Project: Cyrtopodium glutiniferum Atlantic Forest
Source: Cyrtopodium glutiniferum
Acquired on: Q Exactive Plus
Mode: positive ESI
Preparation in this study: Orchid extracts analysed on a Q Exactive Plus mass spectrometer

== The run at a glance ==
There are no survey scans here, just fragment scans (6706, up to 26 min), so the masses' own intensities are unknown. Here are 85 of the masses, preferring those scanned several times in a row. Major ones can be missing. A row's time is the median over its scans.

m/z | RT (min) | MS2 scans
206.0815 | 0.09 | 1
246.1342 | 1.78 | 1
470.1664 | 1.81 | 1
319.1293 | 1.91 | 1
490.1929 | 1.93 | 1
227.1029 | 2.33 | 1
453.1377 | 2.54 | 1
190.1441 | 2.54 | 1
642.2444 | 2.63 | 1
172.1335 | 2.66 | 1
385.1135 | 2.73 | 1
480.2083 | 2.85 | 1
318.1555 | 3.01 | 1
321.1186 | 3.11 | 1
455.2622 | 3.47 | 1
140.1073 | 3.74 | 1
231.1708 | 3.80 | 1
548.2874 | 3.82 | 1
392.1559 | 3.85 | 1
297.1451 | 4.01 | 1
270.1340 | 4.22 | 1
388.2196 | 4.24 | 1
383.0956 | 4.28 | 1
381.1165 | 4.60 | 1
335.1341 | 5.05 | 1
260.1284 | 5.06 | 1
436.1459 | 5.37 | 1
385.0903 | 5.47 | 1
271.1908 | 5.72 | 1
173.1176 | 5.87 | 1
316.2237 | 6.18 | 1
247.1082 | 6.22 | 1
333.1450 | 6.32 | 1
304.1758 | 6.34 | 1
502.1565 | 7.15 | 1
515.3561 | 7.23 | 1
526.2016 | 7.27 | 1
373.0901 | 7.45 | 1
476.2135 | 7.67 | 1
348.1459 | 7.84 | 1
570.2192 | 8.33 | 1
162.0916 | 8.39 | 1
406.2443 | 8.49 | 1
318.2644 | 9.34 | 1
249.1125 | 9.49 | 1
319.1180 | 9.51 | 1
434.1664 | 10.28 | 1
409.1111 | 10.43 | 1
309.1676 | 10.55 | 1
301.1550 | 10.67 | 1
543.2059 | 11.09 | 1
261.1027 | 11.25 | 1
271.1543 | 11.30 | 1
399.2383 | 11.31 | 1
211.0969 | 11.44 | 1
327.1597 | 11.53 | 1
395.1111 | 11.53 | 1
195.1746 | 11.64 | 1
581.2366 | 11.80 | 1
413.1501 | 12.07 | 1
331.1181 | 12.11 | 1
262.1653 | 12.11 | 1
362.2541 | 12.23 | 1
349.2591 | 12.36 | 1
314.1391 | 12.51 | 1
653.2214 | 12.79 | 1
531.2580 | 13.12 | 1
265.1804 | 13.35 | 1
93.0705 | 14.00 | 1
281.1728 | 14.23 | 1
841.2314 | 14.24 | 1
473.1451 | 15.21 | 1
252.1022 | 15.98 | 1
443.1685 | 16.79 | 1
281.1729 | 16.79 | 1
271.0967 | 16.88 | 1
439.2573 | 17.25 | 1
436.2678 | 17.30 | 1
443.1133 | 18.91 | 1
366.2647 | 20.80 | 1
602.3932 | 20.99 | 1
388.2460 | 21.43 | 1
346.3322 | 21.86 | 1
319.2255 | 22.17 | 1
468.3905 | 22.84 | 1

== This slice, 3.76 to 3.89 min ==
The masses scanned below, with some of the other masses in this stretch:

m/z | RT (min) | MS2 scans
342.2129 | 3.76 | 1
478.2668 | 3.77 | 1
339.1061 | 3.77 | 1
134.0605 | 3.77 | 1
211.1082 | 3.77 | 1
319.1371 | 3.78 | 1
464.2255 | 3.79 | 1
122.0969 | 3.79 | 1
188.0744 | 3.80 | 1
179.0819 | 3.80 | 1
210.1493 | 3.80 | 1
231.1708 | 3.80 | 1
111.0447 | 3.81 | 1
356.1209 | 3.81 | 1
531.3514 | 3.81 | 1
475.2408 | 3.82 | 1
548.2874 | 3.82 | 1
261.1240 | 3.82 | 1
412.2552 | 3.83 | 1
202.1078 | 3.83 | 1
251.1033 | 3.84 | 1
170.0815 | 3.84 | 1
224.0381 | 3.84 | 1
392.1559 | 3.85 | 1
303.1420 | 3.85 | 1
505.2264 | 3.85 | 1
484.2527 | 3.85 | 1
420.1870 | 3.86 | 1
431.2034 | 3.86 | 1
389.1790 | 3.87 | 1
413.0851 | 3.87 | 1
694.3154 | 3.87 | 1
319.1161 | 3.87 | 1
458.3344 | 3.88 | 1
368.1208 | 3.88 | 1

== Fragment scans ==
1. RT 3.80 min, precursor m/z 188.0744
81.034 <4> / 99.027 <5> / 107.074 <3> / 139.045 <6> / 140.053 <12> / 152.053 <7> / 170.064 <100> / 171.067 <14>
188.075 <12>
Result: The ion is C8H14NO2S+.
Annotated peaks: m/z 188.075 C8H14NO2S+ precursor; m/z 170.064 C8H12NOS+ (H2O lost); m/z 152.053 C8H10NS+ (2 H2O lost); m/z 140.053 C7H10NS+ (CH4O2 lost); m/z 99.027 C5H7S+ (C3H7NO2 lost)

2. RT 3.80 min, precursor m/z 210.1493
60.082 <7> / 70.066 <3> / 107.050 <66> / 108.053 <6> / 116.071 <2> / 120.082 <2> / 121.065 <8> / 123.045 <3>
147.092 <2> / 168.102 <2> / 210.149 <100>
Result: The ion is C12H20NO2+.
Annotated peaks: m/z 210.149 C12H20NO2+ precursor; m/z 123.045 C7H7O2+ (C5H13N lost); m/z 121.065 C8H9O+ (C4H11NO lost); m/z 107.050 C7H7O+; m/z 70.066 C4H8N+; m/z 60.082 C3H10N+
Structure candidates for C12H20NO2 [M]+, most likely first: 2-[(4-hydroxyphenyl)methoxy]ethyl-trimethylazanium, C[N+](C)(C)CCOCc1ccc(O)cc1 0.07; C[N+](C)(C)CC(O)Cc1ccc(O)cc1 (in silico) 0.05; something else 0.88

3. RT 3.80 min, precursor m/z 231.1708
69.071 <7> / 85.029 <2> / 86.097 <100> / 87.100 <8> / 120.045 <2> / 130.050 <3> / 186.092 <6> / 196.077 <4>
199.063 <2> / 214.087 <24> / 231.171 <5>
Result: Tentatively H-Ile-Val-OH, CCC(C)C(N)C(=O)NC(C(=O)O)C(C)C or a related isomer (C11H22N2O3, [M+H]+).
Annotated peaks: m/z 231.171 C11H23N2O3+ precursor; m/z 86.097 C5H12N+; m/z 69.071 C5H9+
Structure candidates for C11H22N2O3 [M+H]+, most likely first: H-Ile-Val-OH, CCC(C)C(N)C(=O)NC(C(=O)O)C(C)C 0.28; Leucylvaline, CC(C)CC(N)C(=O)NC(C(=O)O)C(C)C 0.06; something else 0.66

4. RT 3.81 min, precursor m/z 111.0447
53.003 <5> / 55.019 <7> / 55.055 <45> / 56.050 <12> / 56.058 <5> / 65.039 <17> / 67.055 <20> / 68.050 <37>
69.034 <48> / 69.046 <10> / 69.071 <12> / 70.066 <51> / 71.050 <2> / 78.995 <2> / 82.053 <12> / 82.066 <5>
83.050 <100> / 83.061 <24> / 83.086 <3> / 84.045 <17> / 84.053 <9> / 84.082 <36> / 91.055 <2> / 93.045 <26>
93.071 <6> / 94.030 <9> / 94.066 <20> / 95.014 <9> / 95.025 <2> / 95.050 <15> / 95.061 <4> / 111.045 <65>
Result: Losses from the precursor: CO to 83.050, C2H2O to 69.034, CO2 to 67.055, CH2O2 to 65.039. By mass alone: 95.050 C6H7O+, 95.014 C5H3O2+, 83.050 C5H7O+, 69.046 C3H5N2+.

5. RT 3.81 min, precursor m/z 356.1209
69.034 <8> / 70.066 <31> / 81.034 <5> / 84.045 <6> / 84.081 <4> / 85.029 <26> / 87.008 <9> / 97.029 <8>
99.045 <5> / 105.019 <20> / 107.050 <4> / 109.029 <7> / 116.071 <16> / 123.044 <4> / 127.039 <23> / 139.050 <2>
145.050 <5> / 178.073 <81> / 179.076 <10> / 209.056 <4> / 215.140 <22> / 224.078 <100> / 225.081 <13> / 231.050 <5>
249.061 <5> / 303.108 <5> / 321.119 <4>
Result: Likely formula C13H17N5O7 ([M+H]+, ion C13H18N5O7+).
Annotated peaks: m/z 224.078 C8H10N5O3+; m/z 145.050 C6H9O4+; m/z 127.039 C6H7O3+; m/z 116.071 C5H10NO2+; m/z 109.029 C6H5O2+; m/z 105.019 C3H5O4+; m/z 99.045 C5H7O2+; m/z 97.029 C5H5O2+; m/z 87.008 C3H3O3+; m/z 85.029 C4H5O2+; m/z 84.081 C5H10N+; m/z 84.045 C4H6NO+; m/z 81.034 C5H5O+; m/z 70.066 C4H8N+; m/z 69.034 C4H5O+
Structure candidates for C13H17N5O7 [M+H]+, most likely first: CC(Nc1nc(O)c2ncn(C3OC(CO)C(O)C3O)c2n1)C(=O)O 0.15; something else 0.85

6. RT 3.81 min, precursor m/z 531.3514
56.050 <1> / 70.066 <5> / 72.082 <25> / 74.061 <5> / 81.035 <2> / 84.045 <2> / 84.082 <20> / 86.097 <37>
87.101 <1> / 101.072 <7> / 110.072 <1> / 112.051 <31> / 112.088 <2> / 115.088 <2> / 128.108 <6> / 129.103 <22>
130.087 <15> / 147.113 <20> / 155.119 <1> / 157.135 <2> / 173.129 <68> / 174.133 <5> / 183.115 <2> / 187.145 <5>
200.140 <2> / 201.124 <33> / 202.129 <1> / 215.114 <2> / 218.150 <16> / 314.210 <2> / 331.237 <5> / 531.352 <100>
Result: Likely formula C24H46N6O7 ([M+H]+, ion C24H47N6O7+).
Annotated peaks: m/z 531.352 C24H47N6O7+ precursor; m/z 331.237 C15H31N4O4+; m/z 218.150 C9H20N3O3+; m/z 201.124 C9H17N2O3+; m/z 187.145 C9H19N2O2+; m/z 173.129 C8H17N2O2+; m/z 147.113 C6H15N2O2+; m/z 130.087 C6H12NO2+; m/z 129.103 C6H13N2O+; m/z 128.108 C7H14NO+; m/z 112.051 C4H6N3O+; m/z 101.072 C4H9N2O+; m/z 86.097 C5H12N+; m/z 84.082 C5H10N+; m/z 74.061 C3H8NO+; m/z 72.082 C4H10N+; m/z 70.066 C4H8N+

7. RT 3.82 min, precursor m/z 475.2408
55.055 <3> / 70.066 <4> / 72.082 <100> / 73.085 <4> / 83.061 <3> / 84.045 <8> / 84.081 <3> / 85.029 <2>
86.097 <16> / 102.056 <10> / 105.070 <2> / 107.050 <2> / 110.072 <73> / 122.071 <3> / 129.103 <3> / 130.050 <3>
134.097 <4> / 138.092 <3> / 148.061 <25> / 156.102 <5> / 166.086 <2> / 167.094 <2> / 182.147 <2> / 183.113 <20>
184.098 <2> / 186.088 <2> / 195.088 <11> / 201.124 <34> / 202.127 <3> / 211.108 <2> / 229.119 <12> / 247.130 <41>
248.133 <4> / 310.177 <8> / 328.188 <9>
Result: Likely formula C20H34N4O9 ([M+H]+, ion C20H35N4O9+).
Annotated peaks: m/z 328.188 C15H26N3O5+; m/z 310.177 C15H24N3O4+; m/z 247.130 C10H19N2O5+; m/z 229.119 C10H17N2O4+; m/z 201.124 C9H17N2O3+; m/z 195.088 C8H11N4O2+; m/z 183.113 C9H15N2O2+; m/z 156.102 C8H14NO2+; m/z 148.061 C5H10NO4+; m/z 110.072 C5H8N3+; m/z 102.056 C4H8NO2+; m/z 86.097 C5H12N+; m/z 84.045 C4H6NO+; m/z 72.082 C4H10N+
Structure candidates for C20H34N4O9 [M+H]+, most likely first: CC(C)C(NC(=O)C(N)CCC(=O)O)C(=O)NC(C(=O)NC(CCC(=O)O)C(=O)O)C(C)C (in silico) 0.20; something else 0.80

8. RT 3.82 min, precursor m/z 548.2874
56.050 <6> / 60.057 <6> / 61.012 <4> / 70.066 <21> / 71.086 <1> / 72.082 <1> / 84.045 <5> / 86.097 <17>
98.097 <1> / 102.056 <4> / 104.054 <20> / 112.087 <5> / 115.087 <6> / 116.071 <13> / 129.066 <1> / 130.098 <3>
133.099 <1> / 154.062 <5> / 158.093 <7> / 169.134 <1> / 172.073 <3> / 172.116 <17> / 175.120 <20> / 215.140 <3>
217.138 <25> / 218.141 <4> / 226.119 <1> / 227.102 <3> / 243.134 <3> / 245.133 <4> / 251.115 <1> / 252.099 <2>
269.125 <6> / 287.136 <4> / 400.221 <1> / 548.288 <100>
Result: Likely formula C22H41N7O7S ([M+H]+, ion C22H42N7O7S+). Class: Polypeptides.
Annotated peaks: m/z 548.288 C22H42N7O7S+ precursor; m/z 269.125 C11H17N4O4+; m/z 252.099 C11H14N3O4+; m/z 251.115 C11H15N4O3+; m/z 227.102 C8H13N5O3+•; m/z 226.119 C10H16N3O3+; m/z 217.138 C10H21N2OS+; m/z 215.140 C10H19N2O3+; m/z 175.120 C6H15N4O2+; m/z 172.116 C9H18NS+; m/z 172.073 C6H10N3O3+; m/z 158.093 C6H12N3O2+; m/z 154.062 C6H8N3O2+; m/z 130.098 C5H12N3O+; m/z 129.066 C5H9N2O2+; m/z 116.071 C5H10NO2+; m/z 115.087 C5H11N2O+; m/z 112.087 C5H10N3+; m/z 104.054 C4H10NS+; m/z 102.056 C4H8NO2+; m/z 98.097 C6H12N+; m/z 86.097 C5H12N+; m/z 84.045 C4H6NO+; m/z 72.082 C4H10N+; m/z 71.086 C5H11+; m/z 70.066 C4H8N+; m/z 61.012 C2H5S+; m/z 56.050 C3H6N+

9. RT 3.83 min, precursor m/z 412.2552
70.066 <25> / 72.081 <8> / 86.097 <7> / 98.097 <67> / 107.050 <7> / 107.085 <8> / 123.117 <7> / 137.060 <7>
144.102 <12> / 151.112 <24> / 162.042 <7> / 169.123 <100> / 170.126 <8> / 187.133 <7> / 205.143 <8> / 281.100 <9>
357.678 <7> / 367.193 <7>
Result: Tentative formulas, best first: C18H38NO9+, score 0.53. Assuming C18H38NO9+: fragments: 187.133 C10H19O3+, 169.123 C10H17O2+, 162.042 C5H8NO5+, 151.112 C10H15O+, 137.060 C8H9O2+, 123.117 C9H15+, 107.085 C8H11+, 107.050 C7H7O+.

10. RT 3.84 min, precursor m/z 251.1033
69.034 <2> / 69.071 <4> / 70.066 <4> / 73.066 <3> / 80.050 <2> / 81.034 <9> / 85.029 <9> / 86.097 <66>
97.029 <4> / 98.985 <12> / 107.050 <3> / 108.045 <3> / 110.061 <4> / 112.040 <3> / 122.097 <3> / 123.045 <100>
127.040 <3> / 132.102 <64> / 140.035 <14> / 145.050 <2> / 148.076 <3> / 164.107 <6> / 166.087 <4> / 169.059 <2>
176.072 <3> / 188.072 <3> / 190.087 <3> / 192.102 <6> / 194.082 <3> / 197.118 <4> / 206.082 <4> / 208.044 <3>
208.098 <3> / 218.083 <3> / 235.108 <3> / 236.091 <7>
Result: The ion is C12H15N2O4+. This ion alone may not settle the call.

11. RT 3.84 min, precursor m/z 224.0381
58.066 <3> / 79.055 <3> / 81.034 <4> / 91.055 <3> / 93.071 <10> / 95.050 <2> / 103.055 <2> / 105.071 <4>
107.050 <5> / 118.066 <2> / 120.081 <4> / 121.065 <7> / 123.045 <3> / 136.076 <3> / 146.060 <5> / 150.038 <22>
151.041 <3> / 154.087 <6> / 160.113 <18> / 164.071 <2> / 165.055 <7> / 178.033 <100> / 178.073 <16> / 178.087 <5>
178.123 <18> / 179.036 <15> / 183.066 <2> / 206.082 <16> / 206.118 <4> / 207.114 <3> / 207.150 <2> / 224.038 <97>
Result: Likely formula C10H9NO3S ([M+H]+, ion C10H10NO3S+).
Annotated peaks: m/z 224.038 C10H10NO3S+ precursor; m/z 178.033 C9H8NOS+ (CH2O2 lost); m/z 165.055 C9H9O3+ (CHNS lost); m/z 150.038 C8H8NS+ (C2H2O3 lost); m/z 146.060 C9H8NO+ (CH2O2S lost); m/z 121.065 C8H9O+; m/z 107.050 C7H7O+; m/z 105.071 C8H9+; m/z 93.071 C7H9+

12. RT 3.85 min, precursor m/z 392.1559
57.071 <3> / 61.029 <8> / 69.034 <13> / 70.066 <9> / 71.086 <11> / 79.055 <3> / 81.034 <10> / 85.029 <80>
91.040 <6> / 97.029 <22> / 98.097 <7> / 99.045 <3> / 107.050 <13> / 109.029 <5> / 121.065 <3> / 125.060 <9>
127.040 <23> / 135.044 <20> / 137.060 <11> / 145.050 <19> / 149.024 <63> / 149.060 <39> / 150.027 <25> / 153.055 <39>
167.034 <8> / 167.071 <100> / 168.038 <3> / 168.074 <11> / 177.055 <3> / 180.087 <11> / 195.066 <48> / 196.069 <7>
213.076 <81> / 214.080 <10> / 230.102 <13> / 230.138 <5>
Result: The ion is C16H26NO10+.
Annotated peaks: m/z 213.076 C10H13O5+; m/z 195.066 C10H11O4+; m/z 180.087 C6H14NO5+; m/z 167.071 C9H11O3+; m/z 167.034 C8H7O4+; m/z 153.055 C8H9O3+; m/z 149.060 C9H9O2+; m/z 149.024 C8H5O3+; m/z 145.050 C6H9O4+; m/z 137.060 C8H9O2+; m/z 135.044 C8H7O2+; m/z 127.040 C6H7O3+; m/z 125.060 C7H9O2+; m/z 109.029 C6H5O2+; m/z 107.050 C7H7O+; m/z 97.029 C5H5O2+; m/z 91.040 C3H7O3+; m/z 85.029 C4H5O2+; m/z 81.034 C5H5O+; m/z 71.086 C5H11+; m/z 69.034 C4H5O+; m/z 61.029 C2H5O2+

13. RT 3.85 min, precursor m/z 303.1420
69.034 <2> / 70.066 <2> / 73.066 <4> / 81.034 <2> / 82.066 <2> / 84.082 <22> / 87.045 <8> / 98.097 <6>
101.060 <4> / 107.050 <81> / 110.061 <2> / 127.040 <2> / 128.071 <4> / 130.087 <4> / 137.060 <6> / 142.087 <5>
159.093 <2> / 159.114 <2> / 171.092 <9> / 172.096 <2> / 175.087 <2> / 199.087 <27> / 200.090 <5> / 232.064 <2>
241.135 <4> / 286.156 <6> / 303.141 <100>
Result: By mass alone: 142.087 C7H12NO2+, 137.060 C8H9O2+, 130.087 C6H12NO2+, 128.071 C6H10NO2+, 107.050 C7H7O+, 98.097 C6H12N+, 87.045 C4H7O2+, 84.082 C5H10N+, 73.066 C4H9O+. Commonly read as 84.082 (lysine or pipecolate immonium), though other structures fit.

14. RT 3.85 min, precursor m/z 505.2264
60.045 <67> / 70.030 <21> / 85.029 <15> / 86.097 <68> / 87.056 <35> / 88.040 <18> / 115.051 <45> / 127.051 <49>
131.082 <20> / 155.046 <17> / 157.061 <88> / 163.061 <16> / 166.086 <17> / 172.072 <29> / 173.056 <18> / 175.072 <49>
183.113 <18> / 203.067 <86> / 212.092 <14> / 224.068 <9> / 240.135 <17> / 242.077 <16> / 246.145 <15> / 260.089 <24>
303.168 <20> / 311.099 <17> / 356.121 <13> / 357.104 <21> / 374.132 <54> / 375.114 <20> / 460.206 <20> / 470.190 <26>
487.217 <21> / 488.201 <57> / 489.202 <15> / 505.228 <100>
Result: Likely formula C19H32N6O10 ([M+H]+, ion C19H33N6O10+). Class: Polypeptides.
Annotated peaks: m/z 505.228 C19H33N6O10+ precursor; m/z 488.201 C19H30N5O10+ (NH3 lost); m/z 487.217 C19H31N6O9+ (H2O lost); m/z 470.190 C19H28N5O9+ (H2O + NH3 lost); m/z 460.206 C18H30N5O9+ (CH3NO lost); m/z 374.132 C13H20N5O8+; m/z 356.121 C13H18N5O7+; m/z 303.168 C12H23N4O5+; m/z 260.089 C9H14N3O6+; m/z 242.077 C7H10N6O4+•; m/z 240.135 C11H18N3O3+; m/z 224.068 C9H10N3O4+; m/z 212.092 C10H14NO4+; m/z 203.067 C7H11N2O5+; m/z 183.113 C9H15N2O2+; m/z 175.072 C6H11N2O4+; m/z 173.056 C6H9N2O4+; m/z 172.072 C6H10N3O3+; m/z 166.086 C9H12NO2+; m/z 163.061 C6H11O5+; m/z 157.061 C6H9N2O3+; m/z 155.046 C6H7N2O3+; m/z 131.082 C5H11N2O2+; m/z 127.051 C5H7N2O2+; m/z 115.051 C4H7N2O2+; m/z 88.040 C3H6NO2+; m/z 87.056 C3H7N2O+; m/z 86.097 C5H12N+; m/z 85.029 C4H5O2+; m/z 70.030 C3H4NO+; m/z 60.045 C2H6NO+

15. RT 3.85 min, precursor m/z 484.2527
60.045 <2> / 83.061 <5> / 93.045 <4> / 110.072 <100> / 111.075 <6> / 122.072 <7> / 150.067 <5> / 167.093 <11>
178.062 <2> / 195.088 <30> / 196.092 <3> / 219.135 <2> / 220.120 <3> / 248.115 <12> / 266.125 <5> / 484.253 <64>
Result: Ion formula probably C20H34N7O7+.
Annotated peaks: m/z 484.253 C20H34N7O7+ precursor; m/z 266.125 C10H20NO7+; m/z 150.067 C7H8N3O+; m/z 122.072 C6H8N3+; m/z 110.072 C5H8N3+; m/z 83.061 C4H7N2+

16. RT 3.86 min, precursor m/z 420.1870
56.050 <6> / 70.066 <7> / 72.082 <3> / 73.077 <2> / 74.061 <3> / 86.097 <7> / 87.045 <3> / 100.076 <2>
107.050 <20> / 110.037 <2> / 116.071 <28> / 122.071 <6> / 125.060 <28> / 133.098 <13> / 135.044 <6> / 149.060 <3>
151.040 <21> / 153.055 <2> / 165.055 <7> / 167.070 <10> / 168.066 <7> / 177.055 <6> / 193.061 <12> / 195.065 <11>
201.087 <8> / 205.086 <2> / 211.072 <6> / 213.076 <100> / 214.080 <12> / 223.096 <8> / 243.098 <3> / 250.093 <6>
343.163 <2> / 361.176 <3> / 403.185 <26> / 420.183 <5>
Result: Ion formula probably C18H30NO10+.
Annotated peaks: m/z 403.185 C18H29NO9+•; m/z 250.093 C9H16NO7+; m/z 213.076 C10H13O5+; m/z 177.055 C10H9O3+; m/z 168.066 C8H10NO3+; m/z 167.070 C9H11O3+; m/z 165.055 C9H9O3+; m/z 151.040 C8H7O3+; m/z 135.044 C8H7O2+; m/z 125.060 C7H9O2+; m/z 107.050 C7H7O+

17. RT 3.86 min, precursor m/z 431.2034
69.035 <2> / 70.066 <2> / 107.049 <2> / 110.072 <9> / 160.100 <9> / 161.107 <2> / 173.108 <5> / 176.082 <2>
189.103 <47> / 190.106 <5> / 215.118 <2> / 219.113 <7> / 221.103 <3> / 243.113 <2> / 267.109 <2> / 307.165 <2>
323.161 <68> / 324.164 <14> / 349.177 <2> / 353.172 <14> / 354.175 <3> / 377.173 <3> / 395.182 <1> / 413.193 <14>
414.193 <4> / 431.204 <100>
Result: Ion formula probably C19H31N2O9+.
Annotated peaks: m/z 431.204 C19H31N2O9+ precursor; m/z 413.193 C19H29N2O8+ (H2O lost); m/z 377.173 C19H25N2O6+ (3 H2O lost); m/z 353.172 C17H25N2O6+ (C2H6O3 lost); m/z 323.161 C16H23N2O5+; m/z 219.113 C12H15N2O2+; m/z 189.103 C11H13N2O+; m/z 173.108 C11H13N2+; m/z 160.100 C10H12N2+•

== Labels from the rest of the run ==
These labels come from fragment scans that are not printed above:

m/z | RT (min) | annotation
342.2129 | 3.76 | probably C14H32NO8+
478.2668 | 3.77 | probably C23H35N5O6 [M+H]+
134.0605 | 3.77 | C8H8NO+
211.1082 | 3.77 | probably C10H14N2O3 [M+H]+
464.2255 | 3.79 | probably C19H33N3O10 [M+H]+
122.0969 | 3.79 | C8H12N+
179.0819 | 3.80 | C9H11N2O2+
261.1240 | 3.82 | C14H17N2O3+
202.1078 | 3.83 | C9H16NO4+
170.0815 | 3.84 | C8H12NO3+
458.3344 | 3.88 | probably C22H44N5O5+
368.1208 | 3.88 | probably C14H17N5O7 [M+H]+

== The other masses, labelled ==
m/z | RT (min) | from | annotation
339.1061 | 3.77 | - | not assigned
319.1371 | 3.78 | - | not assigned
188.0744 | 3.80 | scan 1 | C8H14NO2S+
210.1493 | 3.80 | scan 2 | C12H20NO2+
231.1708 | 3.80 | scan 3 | tentatively H-Ile-Val-OH or an isomer, C11H22N2O3 [M+H]+
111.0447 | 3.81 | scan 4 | not assigned
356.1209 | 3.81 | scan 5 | probably C13H17N5O7 [M+H]+
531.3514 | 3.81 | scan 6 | probably C24H46N6O7 [M+H]+
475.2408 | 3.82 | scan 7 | probably C20H34N4O9 [M+H]+
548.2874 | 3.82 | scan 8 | probably C22H41N7O7S [M+H]+
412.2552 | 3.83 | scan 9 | not assigned
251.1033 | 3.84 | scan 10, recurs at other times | probably C12H15N2O4+ (perhaps background, or a peak's tail)
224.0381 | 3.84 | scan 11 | probably C10H9NO3S [M+H]+
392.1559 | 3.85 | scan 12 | C16H26NO10+
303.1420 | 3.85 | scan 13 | not assigned
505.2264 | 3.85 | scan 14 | probably C19H32N6O10 [M+H]+
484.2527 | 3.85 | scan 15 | tentatively C20H34N7O7+
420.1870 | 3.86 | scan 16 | tentatively C18H30NO10+
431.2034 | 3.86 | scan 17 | tentatively C19H31N2O9+
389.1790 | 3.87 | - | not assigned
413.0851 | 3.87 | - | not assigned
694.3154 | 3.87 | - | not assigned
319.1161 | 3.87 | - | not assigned